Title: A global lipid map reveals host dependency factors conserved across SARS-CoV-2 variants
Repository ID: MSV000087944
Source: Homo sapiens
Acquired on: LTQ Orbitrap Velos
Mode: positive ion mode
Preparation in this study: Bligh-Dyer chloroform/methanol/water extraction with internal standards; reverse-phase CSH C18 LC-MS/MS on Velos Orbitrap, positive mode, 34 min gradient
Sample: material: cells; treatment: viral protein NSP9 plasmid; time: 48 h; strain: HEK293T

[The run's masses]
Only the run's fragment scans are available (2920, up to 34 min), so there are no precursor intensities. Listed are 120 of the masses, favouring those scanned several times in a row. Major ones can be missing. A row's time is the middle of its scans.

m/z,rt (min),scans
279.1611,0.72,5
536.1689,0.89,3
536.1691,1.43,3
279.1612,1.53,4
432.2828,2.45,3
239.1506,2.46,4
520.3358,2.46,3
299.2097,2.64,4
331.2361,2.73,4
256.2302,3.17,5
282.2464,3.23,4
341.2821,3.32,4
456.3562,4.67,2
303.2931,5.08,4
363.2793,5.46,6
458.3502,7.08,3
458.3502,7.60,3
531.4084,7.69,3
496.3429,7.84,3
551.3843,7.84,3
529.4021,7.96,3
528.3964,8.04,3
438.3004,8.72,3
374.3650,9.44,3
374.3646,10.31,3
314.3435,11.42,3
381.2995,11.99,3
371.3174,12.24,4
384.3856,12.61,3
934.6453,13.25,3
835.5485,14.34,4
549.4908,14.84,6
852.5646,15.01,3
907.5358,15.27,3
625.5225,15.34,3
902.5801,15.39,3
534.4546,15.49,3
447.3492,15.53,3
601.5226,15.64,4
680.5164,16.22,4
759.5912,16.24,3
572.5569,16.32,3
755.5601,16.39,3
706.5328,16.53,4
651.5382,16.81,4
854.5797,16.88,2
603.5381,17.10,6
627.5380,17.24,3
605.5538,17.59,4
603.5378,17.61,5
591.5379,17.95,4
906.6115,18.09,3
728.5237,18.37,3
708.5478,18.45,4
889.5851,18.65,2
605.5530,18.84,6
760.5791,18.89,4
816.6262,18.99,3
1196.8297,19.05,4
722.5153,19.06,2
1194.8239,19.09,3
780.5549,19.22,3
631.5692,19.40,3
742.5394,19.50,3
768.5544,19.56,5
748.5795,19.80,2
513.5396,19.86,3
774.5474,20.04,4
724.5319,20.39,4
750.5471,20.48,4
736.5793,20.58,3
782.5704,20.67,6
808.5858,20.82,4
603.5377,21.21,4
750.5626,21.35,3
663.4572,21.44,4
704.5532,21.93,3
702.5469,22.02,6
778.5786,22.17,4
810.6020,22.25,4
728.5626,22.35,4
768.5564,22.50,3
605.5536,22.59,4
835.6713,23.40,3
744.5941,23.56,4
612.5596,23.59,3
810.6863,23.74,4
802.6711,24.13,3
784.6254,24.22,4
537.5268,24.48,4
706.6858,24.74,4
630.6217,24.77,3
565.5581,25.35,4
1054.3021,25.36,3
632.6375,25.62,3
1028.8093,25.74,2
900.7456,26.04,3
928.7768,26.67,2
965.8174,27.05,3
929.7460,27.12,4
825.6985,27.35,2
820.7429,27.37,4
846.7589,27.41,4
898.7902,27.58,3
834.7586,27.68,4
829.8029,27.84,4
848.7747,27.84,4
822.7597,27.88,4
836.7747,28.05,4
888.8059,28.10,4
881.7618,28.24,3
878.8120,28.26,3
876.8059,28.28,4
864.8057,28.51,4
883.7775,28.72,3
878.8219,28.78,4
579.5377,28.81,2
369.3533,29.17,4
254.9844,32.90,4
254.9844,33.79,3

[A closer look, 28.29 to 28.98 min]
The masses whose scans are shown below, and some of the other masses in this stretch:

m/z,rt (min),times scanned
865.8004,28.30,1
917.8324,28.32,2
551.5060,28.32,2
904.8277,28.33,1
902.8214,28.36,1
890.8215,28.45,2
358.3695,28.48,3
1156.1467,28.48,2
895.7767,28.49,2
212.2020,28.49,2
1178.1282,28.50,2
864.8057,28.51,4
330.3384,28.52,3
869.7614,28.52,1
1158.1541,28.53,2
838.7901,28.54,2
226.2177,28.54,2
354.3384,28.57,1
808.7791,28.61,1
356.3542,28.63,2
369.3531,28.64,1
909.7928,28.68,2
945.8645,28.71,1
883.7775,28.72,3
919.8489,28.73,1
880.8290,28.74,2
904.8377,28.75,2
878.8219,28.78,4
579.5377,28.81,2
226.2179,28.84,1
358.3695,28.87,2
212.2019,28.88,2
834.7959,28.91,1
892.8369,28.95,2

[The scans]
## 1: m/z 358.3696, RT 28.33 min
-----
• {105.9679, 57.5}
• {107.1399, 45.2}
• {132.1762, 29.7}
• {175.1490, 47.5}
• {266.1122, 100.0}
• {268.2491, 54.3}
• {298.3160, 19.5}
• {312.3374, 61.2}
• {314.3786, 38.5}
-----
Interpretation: Best ion formula, uncertain: C22H48NO2+.

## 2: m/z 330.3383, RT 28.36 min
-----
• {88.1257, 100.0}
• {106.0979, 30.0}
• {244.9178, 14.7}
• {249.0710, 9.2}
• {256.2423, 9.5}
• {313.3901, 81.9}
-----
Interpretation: The ion is C20H44NO2+. Much of the strong signal is not assigned to this ion.

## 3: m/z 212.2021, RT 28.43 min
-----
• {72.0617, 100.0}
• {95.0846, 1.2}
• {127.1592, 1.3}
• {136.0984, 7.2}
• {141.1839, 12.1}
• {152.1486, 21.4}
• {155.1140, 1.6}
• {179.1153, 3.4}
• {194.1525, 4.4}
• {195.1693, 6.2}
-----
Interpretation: Best ion formula, uncertain: C13H26NO+. This scan alone may not settle the call. Much of the strong signal is not assigned to this ion.

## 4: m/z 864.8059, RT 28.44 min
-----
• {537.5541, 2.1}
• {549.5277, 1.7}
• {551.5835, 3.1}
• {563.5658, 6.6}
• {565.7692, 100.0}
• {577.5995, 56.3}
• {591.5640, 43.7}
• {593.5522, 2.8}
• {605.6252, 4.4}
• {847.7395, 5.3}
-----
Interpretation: Best ion formula, uncertain: C54H106NO6+.

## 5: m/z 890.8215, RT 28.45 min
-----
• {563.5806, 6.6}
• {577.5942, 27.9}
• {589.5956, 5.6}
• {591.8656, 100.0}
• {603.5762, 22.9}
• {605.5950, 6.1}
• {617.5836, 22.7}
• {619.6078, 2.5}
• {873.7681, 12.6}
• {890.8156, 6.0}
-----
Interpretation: Best ion formula, uncertain: C56H108NO6+. Much of the strong signal is not assigned to this ion.

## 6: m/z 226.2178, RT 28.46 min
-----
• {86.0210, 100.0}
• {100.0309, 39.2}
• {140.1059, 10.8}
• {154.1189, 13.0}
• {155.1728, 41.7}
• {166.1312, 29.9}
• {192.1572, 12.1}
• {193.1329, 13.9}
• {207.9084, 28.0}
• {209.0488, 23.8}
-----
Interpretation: Best ion formula, uncertain: C14H28NO+. This scan alone may not settle the call. Much of the strong signal is not assigned to this ion.

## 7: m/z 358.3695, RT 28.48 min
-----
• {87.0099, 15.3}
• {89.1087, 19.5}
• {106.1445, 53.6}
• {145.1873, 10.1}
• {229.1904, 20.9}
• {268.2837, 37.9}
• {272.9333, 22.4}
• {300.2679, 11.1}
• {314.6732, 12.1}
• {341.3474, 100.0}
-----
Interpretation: Best ion formula, uncertain: C22H48NO2+.

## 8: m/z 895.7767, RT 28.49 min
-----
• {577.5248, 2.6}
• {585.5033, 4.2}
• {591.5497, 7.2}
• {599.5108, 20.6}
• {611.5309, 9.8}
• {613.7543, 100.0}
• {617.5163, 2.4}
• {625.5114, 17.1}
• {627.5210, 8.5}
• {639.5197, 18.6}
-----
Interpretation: The ion is C56H104NaO6+. This scan alone may not settle the call.

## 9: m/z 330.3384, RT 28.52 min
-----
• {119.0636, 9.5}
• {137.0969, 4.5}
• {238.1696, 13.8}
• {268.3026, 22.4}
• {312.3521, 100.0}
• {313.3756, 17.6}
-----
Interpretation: The ion is C20H44NO2+. Much of the strong signal is not assigned to this ion.

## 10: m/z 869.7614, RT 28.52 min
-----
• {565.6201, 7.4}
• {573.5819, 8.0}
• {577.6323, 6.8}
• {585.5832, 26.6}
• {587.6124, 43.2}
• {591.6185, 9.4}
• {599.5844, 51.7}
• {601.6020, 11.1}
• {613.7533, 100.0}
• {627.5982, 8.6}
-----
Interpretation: Best ion formula, uncertain: C56H101O6+. This scan alone may not settle the call.

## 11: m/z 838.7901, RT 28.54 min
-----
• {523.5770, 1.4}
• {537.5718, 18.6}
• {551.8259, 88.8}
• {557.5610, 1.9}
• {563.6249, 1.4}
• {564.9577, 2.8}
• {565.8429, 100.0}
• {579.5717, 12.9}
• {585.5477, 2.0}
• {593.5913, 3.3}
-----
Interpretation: The ion is C52H104NO6+. Much of the strong signal is not assigned to this ion.

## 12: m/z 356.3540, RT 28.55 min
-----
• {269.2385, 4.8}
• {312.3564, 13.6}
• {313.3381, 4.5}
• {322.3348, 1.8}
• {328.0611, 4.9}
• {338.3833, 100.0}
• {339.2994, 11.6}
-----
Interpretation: The ion is C22H46NO2+. Much of the strong signal is not assigned to this ion.

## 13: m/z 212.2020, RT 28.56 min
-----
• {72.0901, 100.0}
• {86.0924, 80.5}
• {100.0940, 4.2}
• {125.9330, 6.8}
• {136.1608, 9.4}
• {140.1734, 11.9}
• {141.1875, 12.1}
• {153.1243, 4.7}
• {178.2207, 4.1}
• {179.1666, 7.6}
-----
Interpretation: Best ion formula, uncertain: C13H26NO+. Much of the strong signal is not assigned to this ion.

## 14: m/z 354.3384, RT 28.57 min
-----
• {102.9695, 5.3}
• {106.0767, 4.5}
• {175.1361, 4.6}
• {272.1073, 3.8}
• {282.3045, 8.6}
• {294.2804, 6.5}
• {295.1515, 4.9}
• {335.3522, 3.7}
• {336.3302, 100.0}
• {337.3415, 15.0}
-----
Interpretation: Best ion formula, uncertain: C22H44NO2+.

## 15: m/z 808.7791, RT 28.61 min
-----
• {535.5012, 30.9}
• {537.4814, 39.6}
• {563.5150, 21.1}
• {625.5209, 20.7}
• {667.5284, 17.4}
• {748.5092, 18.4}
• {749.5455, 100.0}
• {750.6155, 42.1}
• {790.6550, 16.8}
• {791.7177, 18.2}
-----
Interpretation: Best ion formula, uncertain: C51H102NO5+. Much of the strong signal is not assigned to this ion.

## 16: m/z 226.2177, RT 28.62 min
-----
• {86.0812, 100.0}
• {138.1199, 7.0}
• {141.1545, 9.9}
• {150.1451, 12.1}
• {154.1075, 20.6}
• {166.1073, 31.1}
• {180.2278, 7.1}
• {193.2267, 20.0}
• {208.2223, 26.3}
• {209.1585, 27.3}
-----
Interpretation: Best ion formula, uncertain: C14H28NO+. This scan alone may not settle the call. Much of the strong signal is not assigned to this ion.

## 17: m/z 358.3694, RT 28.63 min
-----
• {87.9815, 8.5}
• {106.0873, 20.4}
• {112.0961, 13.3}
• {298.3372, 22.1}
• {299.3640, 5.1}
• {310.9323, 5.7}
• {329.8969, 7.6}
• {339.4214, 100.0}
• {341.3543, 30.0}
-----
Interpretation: Best ion formula, uncertain: C22H48NO2+.

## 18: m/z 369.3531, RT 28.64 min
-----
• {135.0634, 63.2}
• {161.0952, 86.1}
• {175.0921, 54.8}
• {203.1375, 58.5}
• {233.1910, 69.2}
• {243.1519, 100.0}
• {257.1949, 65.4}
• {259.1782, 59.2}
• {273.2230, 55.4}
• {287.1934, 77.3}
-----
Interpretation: The ion is C27H45+. This scan alone may not settle the call. Much of the strong signal is not assigned to this ion.

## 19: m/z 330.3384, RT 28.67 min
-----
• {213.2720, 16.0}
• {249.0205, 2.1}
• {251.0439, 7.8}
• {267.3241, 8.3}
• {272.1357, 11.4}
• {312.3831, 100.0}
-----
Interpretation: Best ion formula, uncertain: C20H44NO2+. Much of the strong signal is not assigned to this ion.

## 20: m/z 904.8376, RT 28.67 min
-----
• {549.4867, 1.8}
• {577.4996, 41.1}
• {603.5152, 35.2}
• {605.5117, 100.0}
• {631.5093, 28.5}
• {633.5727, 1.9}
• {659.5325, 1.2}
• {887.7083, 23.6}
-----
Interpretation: Best ion formula, uncertain: C57H110NO6+. Much of the strong signal is not assigned to this ion.

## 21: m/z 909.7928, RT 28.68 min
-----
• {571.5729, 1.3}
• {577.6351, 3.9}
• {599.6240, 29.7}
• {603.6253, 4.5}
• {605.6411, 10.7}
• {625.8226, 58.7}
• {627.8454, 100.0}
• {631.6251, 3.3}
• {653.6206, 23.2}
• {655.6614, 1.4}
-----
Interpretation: The ion is C57H106NaO6+. This scan alone may not settle the call.

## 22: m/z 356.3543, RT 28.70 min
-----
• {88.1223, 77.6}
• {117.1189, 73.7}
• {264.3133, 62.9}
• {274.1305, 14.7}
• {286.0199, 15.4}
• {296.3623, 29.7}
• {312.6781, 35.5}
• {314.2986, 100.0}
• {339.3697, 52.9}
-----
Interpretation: Best ion formula, uncertain: C22H46NO2+.

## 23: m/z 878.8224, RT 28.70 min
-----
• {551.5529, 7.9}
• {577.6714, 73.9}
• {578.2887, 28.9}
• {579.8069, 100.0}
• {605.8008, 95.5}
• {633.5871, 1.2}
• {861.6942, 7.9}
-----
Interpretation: Best ion formula, uncertain: C55H108NO6+.

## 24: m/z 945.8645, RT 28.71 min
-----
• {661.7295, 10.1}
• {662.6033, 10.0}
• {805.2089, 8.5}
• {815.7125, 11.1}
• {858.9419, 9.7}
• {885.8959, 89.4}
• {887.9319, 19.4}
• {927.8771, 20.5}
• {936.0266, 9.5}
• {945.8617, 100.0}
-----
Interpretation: Best ion formula, uncertain: C59H113N2O6+. This ion alone may not settle the call.

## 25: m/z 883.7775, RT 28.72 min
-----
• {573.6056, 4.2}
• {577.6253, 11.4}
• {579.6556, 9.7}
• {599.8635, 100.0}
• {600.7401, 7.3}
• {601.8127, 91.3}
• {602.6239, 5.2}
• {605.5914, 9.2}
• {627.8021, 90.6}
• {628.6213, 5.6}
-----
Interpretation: The ion is C55H104NaO6+. This scan alone may not settle the call. Much of the strong signal is not assigned to this ion.

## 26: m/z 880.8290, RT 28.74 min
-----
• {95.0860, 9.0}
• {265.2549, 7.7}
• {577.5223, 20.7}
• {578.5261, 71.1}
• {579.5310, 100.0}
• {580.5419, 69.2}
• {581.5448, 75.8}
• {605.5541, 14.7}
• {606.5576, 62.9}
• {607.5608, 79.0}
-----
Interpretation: The ion is C55H108NO6+. What was isolated is the M+2 isotope of that ion.

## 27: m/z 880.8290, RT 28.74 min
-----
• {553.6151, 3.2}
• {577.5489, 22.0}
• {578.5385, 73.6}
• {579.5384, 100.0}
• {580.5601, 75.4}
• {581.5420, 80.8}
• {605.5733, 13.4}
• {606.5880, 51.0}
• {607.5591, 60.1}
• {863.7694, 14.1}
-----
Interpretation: Best ion formula, uncertain: C55H108NO6+. What was isolated is the M+2 isotope of that ion.

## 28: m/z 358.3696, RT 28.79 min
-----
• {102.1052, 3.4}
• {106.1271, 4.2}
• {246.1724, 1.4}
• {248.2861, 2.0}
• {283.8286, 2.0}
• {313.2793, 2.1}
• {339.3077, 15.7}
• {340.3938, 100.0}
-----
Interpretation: Best ion formula, uncertain: C22H48NO2+.

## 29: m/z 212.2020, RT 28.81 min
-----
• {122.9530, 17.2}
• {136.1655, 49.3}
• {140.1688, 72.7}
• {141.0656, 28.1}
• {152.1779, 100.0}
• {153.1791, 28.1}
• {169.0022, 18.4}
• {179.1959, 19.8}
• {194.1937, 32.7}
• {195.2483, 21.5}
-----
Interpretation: Best ion formula, uncertain: C13H26NO+. Much of the strong signal is not assigned to this ion.

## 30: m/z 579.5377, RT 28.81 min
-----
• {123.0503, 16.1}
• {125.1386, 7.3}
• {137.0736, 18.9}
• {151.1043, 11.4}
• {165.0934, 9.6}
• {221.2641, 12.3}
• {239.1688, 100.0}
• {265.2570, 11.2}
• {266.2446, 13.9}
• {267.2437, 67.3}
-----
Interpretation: The ion is C37H71O4+. This scan alone may not settle the call. Much of the strong signal is not assigned to this ion.

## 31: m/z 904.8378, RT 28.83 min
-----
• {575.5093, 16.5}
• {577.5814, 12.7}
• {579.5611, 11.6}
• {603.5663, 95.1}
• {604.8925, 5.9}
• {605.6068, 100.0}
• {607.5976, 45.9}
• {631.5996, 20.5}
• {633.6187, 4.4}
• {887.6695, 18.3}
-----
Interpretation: Best ion formula, uncertain: C57H110NO6+.

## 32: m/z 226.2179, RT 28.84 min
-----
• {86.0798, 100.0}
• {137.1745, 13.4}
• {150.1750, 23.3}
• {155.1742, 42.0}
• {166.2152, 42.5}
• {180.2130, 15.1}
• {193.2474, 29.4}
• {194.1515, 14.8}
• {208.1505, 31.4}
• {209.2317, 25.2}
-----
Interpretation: Best ion formula, uncertain: C14H28NO+. This scan alone may not settle the call. Much of the strong signal is not assigned to this ion.

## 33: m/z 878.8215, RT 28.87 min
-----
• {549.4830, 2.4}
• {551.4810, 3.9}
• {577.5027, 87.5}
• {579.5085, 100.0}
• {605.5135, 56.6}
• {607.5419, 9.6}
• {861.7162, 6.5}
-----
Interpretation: Best ion formula, uncertain: C55H108NO6+. Much of the strong signal is not assigned to this ion.

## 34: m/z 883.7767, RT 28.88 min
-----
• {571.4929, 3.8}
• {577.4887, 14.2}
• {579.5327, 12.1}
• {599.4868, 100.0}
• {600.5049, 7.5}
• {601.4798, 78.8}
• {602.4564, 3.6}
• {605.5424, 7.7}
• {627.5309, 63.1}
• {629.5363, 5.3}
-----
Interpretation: The ion is C55H104NaO6+. This scan alone may not settle the call.

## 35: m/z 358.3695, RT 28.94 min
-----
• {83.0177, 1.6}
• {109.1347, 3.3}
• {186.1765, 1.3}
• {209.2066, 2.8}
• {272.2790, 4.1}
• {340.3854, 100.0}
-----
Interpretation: Best ion formula, uncertain: C22H48NO2+.

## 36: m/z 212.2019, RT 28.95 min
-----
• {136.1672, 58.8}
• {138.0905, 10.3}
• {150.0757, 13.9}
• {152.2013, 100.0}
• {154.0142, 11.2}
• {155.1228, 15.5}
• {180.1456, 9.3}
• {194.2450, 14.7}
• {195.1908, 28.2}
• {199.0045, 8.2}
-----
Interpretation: Best ion formula, uncertain: C13H26NO+. Much of the strong signal is not assigned to this ion.

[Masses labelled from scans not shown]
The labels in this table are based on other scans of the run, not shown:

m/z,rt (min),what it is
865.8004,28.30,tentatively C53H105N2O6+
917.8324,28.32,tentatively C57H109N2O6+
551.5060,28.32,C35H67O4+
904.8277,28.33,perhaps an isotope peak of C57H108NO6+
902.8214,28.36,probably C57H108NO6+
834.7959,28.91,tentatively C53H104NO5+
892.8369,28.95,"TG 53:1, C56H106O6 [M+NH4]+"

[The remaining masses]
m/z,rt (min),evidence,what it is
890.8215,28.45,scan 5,tentatively C56H108NO6+ (the spectrum may be mixed)
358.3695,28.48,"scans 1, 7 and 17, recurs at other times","tentatively C22H48NO2+ (perhaps background, or a peak's tail)"
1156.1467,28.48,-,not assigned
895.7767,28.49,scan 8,probably C56H104NaO6+
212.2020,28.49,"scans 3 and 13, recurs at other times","tentatively C13H26NO+ (the spectrum may be mixed) (perhaps background, or a peak's tail)"
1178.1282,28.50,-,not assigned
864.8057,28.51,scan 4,tentatively C54H106NO6+
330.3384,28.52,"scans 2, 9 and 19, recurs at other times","probably C20H44NO2+ (the spectrum may be mixed) (perhaps background, or a peak's tail)"
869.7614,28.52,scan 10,tentatively C56H101O6+
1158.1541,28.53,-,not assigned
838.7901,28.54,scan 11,probably C52H104NO6+ (the spectrum may be mixed)
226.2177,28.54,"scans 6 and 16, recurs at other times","tentatively C14H28NO+ (the spectrum may be mixed) (perhaps background, or a peak's tail)"
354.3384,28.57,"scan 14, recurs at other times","tentatively C22H44NO2+ (perhaps background, or a peak's tail)"
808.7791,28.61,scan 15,tentatively C51H102NO5+ (the spectrum may be mixed)
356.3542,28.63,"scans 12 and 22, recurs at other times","probably C22H46NO2+ (the spectrum may be mixed) (perhaps background, or a peak's tail)"
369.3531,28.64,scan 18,probably C27H45+ (the spectrum may be mixed)
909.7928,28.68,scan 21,probably C57H106NaO6+
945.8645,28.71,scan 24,tentatively C59H113N2O6+
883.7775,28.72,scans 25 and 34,probably C55H104NaO6+ (the spectrum may be mixed)
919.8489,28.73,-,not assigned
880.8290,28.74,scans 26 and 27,perhaps an isotope peak of C55H108NO6+
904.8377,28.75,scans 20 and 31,tentatively C57H110NO6+ (the spectrum may be mixed)
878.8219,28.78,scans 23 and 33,tentatively C55H108NO6+
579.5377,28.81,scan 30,probably C37H71O4+ (the spectrum may be mixed)
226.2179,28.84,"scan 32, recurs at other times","tentatively C14H28NO+ (the spectrum may be mixed) (perhaps background, or a peak's tail)"
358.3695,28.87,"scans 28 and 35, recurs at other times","tentatively C22H48NO2+ (perhaps background, or a peak's tail)"
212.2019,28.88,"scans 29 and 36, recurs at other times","tentatively C13H26NO+ (the spectrum may be mixed) (perhaps background, or a peak's tail)"